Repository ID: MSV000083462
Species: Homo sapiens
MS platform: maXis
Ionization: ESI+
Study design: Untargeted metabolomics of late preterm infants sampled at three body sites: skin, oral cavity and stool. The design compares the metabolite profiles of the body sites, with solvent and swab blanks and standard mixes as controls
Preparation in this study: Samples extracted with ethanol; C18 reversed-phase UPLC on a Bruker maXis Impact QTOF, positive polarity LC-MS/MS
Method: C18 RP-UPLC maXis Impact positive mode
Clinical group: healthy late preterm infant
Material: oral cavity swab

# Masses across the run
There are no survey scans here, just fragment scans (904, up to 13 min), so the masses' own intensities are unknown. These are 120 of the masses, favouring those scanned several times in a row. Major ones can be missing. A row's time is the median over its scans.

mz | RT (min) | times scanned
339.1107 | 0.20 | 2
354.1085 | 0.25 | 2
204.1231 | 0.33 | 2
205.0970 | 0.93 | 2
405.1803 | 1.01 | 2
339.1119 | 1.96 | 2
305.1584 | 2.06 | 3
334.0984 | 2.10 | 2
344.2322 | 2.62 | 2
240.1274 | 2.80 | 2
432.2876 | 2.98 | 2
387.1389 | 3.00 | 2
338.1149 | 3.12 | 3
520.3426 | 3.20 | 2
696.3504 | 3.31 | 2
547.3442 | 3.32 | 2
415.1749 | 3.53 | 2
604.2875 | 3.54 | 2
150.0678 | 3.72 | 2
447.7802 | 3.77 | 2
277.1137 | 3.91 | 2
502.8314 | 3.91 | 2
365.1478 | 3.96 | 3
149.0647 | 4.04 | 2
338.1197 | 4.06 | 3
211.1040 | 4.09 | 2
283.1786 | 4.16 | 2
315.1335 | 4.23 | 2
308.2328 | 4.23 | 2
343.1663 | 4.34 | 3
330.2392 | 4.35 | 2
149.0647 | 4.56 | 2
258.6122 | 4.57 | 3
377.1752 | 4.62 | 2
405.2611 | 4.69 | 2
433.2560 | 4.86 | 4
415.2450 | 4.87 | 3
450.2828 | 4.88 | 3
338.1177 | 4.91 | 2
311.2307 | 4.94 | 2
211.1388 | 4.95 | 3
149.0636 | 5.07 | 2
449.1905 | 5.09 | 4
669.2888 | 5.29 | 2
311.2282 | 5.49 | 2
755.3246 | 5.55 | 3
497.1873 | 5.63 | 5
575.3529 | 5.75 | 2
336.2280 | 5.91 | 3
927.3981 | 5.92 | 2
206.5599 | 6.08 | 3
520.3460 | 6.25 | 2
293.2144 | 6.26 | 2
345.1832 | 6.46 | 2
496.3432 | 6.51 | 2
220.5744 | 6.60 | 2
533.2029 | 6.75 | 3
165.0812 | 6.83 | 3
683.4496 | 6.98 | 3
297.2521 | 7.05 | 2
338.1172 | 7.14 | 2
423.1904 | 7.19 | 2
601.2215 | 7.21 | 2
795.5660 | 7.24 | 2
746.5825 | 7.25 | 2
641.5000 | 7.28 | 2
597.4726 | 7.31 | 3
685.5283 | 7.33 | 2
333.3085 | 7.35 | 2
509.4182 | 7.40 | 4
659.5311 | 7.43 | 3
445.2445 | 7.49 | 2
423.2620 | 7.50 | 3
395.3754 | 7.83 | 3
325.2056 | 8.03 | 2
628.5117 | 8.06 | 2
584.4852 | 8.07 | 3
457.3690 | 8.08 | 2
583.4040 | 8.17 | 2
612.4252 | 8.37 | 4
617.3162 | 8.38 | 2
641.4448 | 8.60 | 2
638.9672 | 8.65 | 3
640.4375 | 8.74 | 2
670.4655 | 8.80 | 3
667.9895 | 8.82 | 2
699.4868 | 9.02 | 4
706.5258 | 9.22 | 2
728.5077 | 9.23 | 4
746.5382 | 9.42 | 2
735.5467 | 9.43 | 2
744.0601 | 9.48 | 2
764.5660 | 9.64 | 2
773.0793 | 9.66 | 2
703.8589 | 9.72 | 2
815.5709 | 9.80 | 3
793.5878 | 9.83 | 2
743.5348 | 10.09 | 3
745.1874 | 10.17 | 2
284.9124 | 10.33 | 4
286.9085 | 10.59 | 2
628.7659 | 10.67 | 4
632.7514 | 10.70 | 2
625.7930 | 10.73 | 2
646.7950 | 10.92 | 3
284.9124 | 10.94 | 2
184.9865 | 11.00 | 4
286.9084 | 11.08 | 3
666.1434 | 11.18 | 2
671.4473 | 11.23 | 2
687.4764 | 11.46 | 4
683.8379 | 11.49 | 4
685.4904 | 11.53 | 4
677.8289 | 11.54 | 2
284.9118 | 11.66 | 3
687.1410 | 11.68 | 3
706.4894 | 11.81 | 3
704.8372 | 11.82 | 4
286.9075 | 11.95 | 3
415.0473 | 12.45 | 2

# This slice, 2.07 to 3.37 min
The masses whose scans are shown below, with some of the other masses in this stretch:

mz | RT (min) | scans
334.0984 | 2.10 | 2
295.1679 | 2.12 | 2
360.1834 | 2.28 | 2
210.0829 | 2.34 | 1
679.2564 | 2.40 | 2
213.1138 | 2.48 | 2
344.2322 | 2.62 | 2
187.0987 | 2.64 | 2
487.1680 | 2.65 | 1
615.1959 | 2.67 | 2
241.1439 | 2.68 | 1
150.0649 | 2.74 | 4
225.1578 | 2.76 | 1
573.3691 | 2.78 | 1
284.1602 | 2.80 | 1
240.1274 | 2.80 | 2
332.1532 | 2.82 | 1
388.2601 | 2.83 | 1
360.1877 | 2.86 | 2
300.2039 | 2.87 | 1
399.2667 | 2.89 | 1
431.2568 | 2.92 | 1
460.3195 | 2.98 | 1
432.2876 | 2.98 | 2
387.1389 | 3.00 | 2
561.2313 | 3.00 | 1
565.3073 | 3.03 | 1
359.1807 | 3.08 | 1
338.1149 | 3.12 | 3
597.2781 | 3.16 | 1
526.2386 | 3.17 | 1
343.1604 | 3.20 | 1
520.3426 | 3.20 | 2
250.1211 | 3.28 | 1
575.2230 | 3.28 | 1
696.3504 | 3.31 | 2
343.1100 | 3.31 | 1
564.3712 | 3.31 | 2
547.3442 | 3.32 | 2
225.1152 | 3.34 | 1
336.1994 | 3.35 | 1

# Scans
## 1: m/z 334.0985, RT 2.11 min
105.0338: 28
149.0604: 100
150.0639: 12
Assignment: No confident match or formula.

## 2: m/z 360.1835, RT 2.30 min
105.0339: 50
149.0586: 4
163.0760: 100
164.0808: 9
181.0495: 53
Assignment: Tentatively Di(propylene glycol) dibenzoate, CC(COCC(C)OC(=O)c1ccccc1)OC(=O)c1ccccc1 (C20H22O5, [M+NH4]+). (p = 0.61). Class: Benzene and substituted derivatives.
Possible structures for C20H22O5 [M+NH4]+ (probability):
- Di(propylene glycol) dibenzoate, CC(COCC(C)OC(=O)c1ccccc1)OC(=O)c1ccccc1: 0.61
- 2-(2-benzoyloxypropoxy)propyl benzoate, CC(COC(=O)c1ccccc1)OCC(C)OC(=O)c1ccccc1: 0.14
- 2-(1-benzoyloxypropan-2-yloxy)propyl benzoate, CC(COC(=O)c1ccccc1)OC(C)COC(=O)c1ccccc1: 0.06
- 3-(3-benzoyloxypropoxy)propyl benzoate, O=C(OCCCOCCCOC(=O)c1ccccc1)c1ccccc1: 0.04
- none of these: 0.15
Annotated peaks:
- 105.0339 C7H5O+
- 149.0586 C9H9O2+
- 163.0760 C10H11O2+ loss of C10H15NO3
- 181.0495 C9H9O4+ loss of C11H17NO

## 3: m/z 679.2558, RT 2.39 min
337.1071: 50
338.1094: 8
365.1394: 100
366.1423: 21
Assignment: Candidate ion formulas, none certain: C33H43O15+, score 0.21.

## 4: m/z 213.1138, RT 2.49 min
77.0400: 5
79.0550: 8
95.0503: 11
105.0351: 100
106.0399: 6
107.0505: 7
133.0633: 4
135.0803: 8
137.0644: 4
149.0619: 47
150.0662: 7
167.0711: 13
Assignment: C11H17O4+; most likely C11H16O4 as [M+H]+. No structure assigned. This scan alone may not settle the call. (p = 0.80).
Possible structures for C11H16O4 [M+H]+ (probability):
- 4-(3-hydroxypropyl)-2,6-dimethoxyphenol, COc1cc(CCCO)cc(OC)c1O: 0.10
- 2-[2-hydroxyethoxy(phenyl)methoxy]ethanol, OCCOC(OCCO)c1ccccc1: 0.03
- none of these: 0.87
Annotated peaks:
- 77.0400 C6H5+ loss of C5H12O4
- 79.0550 C6H7+ loss of C5H10O4
- 95.0503 C6H7O+ loss of C5H10O3
- 105.0351 C7H5O+
- 107.0505 C7H7O+ loss of C4H10O3
- 133.0633 C9H9O+
- 135.0803 C9H11O+ loss of C2H6O3
- 167.0711 C9H11O3+ loss of C2H6O

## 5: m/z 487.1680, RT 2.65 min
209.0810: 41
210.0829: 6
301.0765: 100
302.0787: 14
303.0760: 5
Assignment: Candidate ion formulas, none certain: C19H27N4O11+, score 0.09.

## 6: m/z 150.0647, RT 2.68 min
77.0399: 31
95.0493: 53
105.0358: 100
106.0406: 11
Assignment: Composition C9H9O2+; not identified further. The selected precursor is its M+1 isotope peak.

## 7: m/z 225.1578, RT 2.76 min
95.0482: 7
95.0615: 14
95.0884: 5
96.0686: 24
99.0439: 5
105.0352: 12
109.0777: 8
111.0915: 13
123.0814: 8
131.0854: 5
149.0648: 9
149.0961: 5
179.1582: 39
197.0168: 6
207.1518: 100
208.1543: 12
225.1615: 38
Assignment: C12H21N2O2+; most likely C12H20N2O2 as [M+H]+. No structure assigned. Much of the strong signal is not assigned to this ion.

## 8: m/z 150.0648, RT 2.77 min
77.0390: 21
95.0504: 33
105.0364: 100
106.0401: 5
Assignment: Best ion formula, uncertain: C7H8N3O+. This scan alone may not settle the call. Much of the strong signal is not assigned to this ion.

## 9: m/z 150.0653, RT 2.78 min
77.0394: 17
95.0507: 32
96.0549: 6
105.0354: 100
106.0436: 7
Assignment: Best ion formula, uncertain: C7H8N3O+. This scan alone may not settle the call. Much of the strong signal is not assigned to this ion.

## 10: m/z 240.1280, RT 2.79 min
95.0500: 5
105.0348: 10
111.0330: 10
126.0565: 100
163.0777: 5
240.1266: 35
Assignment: Candidate ion formulas, none certain: C9H22NO4S+, score 0.17.

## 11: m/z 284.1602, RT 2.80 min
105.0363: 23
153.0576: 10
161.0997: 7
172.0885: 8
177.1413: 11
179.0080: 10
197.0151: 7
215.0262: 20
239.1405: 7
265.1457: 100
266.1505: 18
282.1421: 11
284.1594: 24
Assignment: Candidate ion formulas, none certain: C11H27NO5P+, score 0.33.

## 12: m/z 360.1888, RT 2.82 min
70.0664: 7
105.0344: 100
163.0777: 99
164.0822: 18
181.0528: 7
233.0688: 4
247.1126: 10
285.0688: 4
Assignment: Best ion formula, uncertain: C19H26N3O4+. This scan alone may not settle the call.

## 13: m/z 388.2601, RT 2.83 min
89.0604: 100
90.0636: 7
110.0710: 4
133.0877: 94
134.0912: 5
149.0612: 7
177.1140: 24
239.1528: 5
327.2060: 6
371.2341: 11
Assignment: Best ion formula, uncertain: C17H34N5O5+. The call may need more than this one scan. (p = 0.56).
Annotated peaks:
- 110.0710 C5H8N3+
- 149.0612 C9H9O2+
- 327.2060 C15H27N4O4+ loss of C2H7NO

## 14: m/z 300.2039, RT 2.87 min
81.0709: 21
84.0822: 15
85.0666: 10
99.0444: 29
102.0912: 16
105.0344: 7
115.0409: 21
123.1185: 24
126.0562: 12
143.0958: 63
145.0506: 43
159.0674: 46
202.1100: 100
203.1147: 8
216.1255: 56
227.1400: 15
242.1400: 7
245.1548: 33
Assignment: Fragments with one fitting formula: 123.1185 C9H15+, 85.0666 C5H9O+, 84.0822 C5H10N+, 81.0709 C6H9+. Possible markers: 84.0822 (lysine or pipecolate immonium).

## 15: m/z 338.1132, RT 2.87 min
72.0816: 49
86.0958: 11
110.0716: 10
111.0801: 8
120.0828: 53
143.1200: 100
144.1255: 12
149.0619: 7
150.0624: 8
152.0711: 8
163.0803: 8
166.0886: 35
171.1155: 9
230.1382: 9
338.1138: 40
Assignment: Fragments with one fitting formula: 86.0958 C5H12N+, 72.0816 C4H10N+.

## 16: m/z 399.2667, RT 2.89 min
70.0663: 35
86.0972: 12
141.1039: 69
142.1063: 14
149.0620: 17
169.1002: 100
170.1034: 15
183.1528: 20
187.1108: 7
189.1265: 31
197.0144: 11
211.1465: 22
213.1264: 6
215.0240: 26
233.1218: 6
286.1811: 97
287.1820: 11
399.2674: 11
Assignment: Fragments with one fitting formula: 141.1039 C7H13N2O+, 86.0972 C5H12N+, 70.0663 C4H8N+. Possible markers: 70.0663 (proline immonium).

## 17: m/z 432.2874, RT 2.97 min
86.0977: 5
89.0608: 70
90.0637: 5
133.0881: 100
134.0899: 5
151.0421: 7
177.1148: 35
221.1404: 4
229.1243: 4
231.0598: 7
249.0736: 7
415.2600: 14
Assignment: Best ion formula, uncertain: C24H38N3O4+. This scan alone may not settle the call. (p = 0.75).
Annotated peaks:
- 86.0977 C5H12N+
- 229.1243 C15H17O2+
- 415.2600 C24H35N2O4+ loss of NH3

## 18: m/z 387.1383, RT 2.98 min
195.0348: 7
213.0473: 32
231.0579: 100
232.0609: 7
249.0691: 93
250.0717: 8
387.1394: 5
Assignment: Reads as metal adduct ion. (p = 0.60)

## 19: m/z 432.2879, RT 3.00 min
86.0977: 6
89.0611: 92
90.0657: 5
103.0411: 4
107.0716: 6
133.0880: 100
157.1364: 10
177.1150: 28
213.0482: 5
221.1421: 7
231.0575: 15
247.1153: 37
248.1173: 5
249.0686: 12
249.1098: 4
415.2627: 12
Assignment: Best ion formula, uncertain: C24H38N3O4+. This scan alone may not settle the call. (p = 0.76).
Annotated peaks:
- 86.0977 C5H12N+
- 107.0716 C4H11O3+
- 249.1098 C14H17O4+ loss of C10H21N3
- 415.2627 C24H35N2O4+ loss of NH3

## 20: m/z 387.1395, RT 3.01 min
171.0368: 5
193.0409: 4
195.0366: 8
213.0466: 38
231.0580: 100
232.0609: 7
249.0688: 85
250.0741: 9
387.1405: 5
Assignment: Reads as metal adduct ion. (p = 0.60)

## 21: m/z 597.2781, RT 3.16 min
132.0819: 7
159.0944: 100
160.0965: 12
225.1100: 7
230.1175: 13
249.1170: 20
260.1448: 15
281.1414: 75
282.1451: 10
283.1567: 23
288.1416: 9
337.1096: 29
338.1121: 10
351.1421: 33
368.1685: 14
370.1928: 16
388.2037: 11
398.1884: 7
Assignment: Best ion formula, uncertain: C26H45O15+. This scan alone may not settle the call. Much of the strong signal is not assigned to this ion.

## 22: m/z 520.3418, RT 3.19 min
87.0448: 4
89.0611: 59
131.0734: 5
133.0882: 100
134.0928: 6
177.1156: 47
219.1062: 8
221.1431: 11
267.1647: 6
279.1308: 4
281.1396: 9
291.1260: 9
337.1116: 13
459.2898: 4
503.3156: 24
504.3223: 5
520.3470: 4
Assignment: Precursor loses NH3 to 503.3156. Fragments with one fitting formula: 89.0611 C4H9O2+. Possible markers: 89.0611 (polyethylene glycol unit). Candidate ion formulas, none certain: C26H51NO7P+, score 0.40; C28H46N3O6+, score 0.11.

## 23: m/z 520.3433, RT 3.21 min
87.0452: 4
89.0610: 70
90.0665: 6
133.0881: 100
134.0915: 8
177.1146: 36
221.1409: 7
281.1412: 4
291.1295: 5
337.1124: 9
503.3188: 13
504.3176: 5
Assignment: Precursor loses NH3 to 503.3188. Fragments with one fitting formula: 89.0610 C4H9O2+. Possible markers: 89.0610 (polyethylene glycol unit).

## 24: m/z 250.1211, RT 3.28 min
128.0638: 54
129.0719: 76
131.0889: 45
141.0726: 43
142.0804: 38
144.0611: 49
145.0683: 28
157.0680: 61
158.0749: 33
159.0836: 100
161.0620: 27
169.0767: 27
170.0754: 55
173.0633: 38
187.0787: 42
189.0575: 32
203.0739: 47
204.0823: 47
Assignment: Candidate ion formulas, none certain: C9H20N3O3S+, score 0.10.

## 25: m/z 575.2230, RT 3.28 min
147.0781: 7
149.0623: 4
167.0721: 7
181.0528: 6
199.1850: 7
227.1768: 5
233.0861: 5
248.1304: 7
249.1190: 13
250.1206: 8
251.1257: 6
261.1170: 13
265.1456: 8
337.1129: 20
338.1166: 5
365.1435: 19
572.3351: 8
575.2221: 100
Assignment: Best ion formula, uncertain: C31H36NaO9+. This scan alone may not settle the call.

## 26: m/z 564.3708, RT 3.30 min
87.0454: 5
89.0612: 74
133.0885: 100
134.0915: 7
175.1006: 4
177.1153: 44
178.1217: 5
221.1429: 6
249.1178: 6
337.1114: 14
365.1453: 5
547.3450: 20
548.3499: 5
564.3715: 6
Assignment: Best ion formula, uncertain: C28H54NO10+. The call may need more than this one scan. (p = 0.64).
Annotated peaks:
- 87.0454 C4H7O2+
- 89.0612 C4H9O2+
- 337.1114 C13H21O10+
- 365.1453 C15H25O10+ loss of C13H29N
- 547.3450 C28H51O10+ loss of NH3
- 564.3715 C28H54NO10+ (precursor)

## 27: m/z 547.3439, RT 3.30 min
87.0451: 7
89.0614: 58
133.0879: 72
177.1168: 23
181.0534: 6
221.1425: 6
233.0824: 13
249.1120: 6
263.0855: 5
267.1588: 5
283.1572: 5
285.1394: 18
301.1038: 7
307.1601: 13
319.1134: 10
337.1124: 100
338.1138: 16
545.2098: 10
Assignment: Fragments with one fitting formula: 89.0614 C4H9O2+, 87.0451 C4H7O2+. Possible markers: 89.0614 (polyethylene glycol unit).

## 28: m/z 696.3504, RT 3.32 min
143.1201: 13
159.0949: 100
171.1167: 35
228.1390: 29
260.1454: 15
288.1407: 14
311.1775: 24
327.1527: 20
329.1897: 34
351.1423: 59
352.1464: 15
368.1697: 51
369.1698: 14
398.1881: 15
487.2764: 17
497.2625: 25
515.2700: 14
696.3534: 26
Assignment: Candidate ion formulas, none certain: C35H55NO11P+, score 0.44.

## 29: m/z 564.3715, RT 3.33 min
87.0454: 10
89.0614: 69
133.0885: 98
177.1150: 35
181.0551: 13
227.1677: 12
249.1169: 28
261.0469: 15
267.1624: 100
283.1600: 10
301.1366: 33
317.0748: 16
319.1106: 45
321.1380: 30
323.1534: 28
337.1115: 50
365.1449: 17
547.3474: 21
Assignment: Precursor loses NH3 to 547.3474. Fragments with one fitting formula: 89.0614 C4H9O2+, 87.0454 C4H7O2+. Possible markers: 89.0614 (polyethylene glycol unit).

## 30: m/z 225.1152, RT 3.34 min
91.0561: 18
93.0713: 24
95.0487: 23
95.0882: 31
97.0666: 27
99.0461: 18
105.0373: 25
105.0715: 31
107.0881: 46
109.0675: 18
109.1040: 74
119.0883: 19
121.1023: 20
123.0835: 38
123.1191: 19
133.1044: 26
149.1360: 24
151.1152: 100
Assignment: Precursor loses C2H2O3 to 151.1152, C5H8O4 to 93.0713. Fragments with one fitting formula: 121.1023 C9H13+, 97.0666 C6H9O+, 93.0713 C7H9+.

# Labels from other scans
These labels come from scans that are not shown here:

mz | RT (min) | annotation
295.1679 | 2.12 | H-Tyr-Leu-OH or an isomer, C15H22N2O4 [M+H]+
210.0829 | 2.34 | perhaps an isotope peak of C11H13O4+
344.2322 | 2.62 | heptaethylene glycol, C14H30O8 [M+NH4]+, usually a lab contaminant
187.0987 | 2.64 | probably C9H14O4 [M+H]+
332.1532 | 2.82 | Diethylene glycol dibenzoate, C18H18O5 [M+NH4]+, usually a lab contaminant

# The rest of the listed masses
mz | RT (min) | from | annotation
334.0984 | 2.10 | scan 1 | not assigned
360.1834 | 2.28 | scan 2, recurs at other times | tentatively Di(propylene glycol) dibenzoate, C20H22O5 [M+NH4]+, usually a lab contaminant (perhaps background, or a peak's tail)
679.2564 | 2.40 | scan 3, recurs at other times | not assigned (perhaps background, or a peak's tail)
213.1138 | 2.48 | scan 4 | probably C11H16O4 [M+H]+
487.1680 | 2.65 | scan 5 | not assigned
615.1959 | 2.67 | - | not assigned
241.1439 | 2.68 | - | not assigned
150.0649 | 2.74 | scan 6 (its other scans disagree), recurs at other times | perhaps an isotope peak of C9H9O2+ (perhaps background, or a peak's tail)
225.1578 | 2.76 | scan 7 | probably C12H20N2O2 [M+H]+ (the spectrum may be mixed)
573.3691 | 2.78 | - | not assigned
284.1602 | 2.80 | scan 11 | not assigned
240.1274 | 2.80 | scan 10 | not assigned
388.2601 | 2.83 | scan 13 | tentatively C17H34N5O5+
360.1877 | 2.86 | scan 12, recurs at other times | tentatively C19H26N3O4+ (perhaps background, or a peak's tail)
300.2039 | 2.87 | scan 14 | not assigned
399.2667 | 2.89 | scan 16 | not assigned
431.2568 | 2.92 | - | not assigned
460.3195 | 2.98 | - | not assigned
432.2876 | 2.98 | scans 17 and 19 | tentatively C24H38N3O4+
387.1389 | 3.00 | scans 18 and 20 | probably a metal adduct ion
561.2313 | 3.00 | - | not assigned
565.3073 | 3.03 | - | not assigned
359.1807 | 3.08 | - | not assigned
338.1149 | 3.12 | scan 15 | not assigned
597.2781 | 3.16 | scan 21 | tentatively C26H45O15+ (the spectrum may be mixed)
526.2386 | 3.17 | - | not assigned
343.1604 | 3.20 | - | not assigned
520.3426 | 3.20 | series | probably an ethoxylated polymer, one of a series 44.026 Da apart in neutral mass
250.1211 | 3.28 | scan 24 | not assigned
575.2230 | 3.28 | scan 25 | tentatively C31H36NaO9+
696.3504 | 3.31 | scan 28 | not assigned
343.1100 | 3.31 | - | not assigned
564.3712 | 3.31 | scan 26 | tentatively C28H54NO10+, in a PEG-type series, so probably a contaminant
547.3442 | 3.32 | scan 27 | not assigned
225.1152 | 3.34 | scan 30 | not assigned
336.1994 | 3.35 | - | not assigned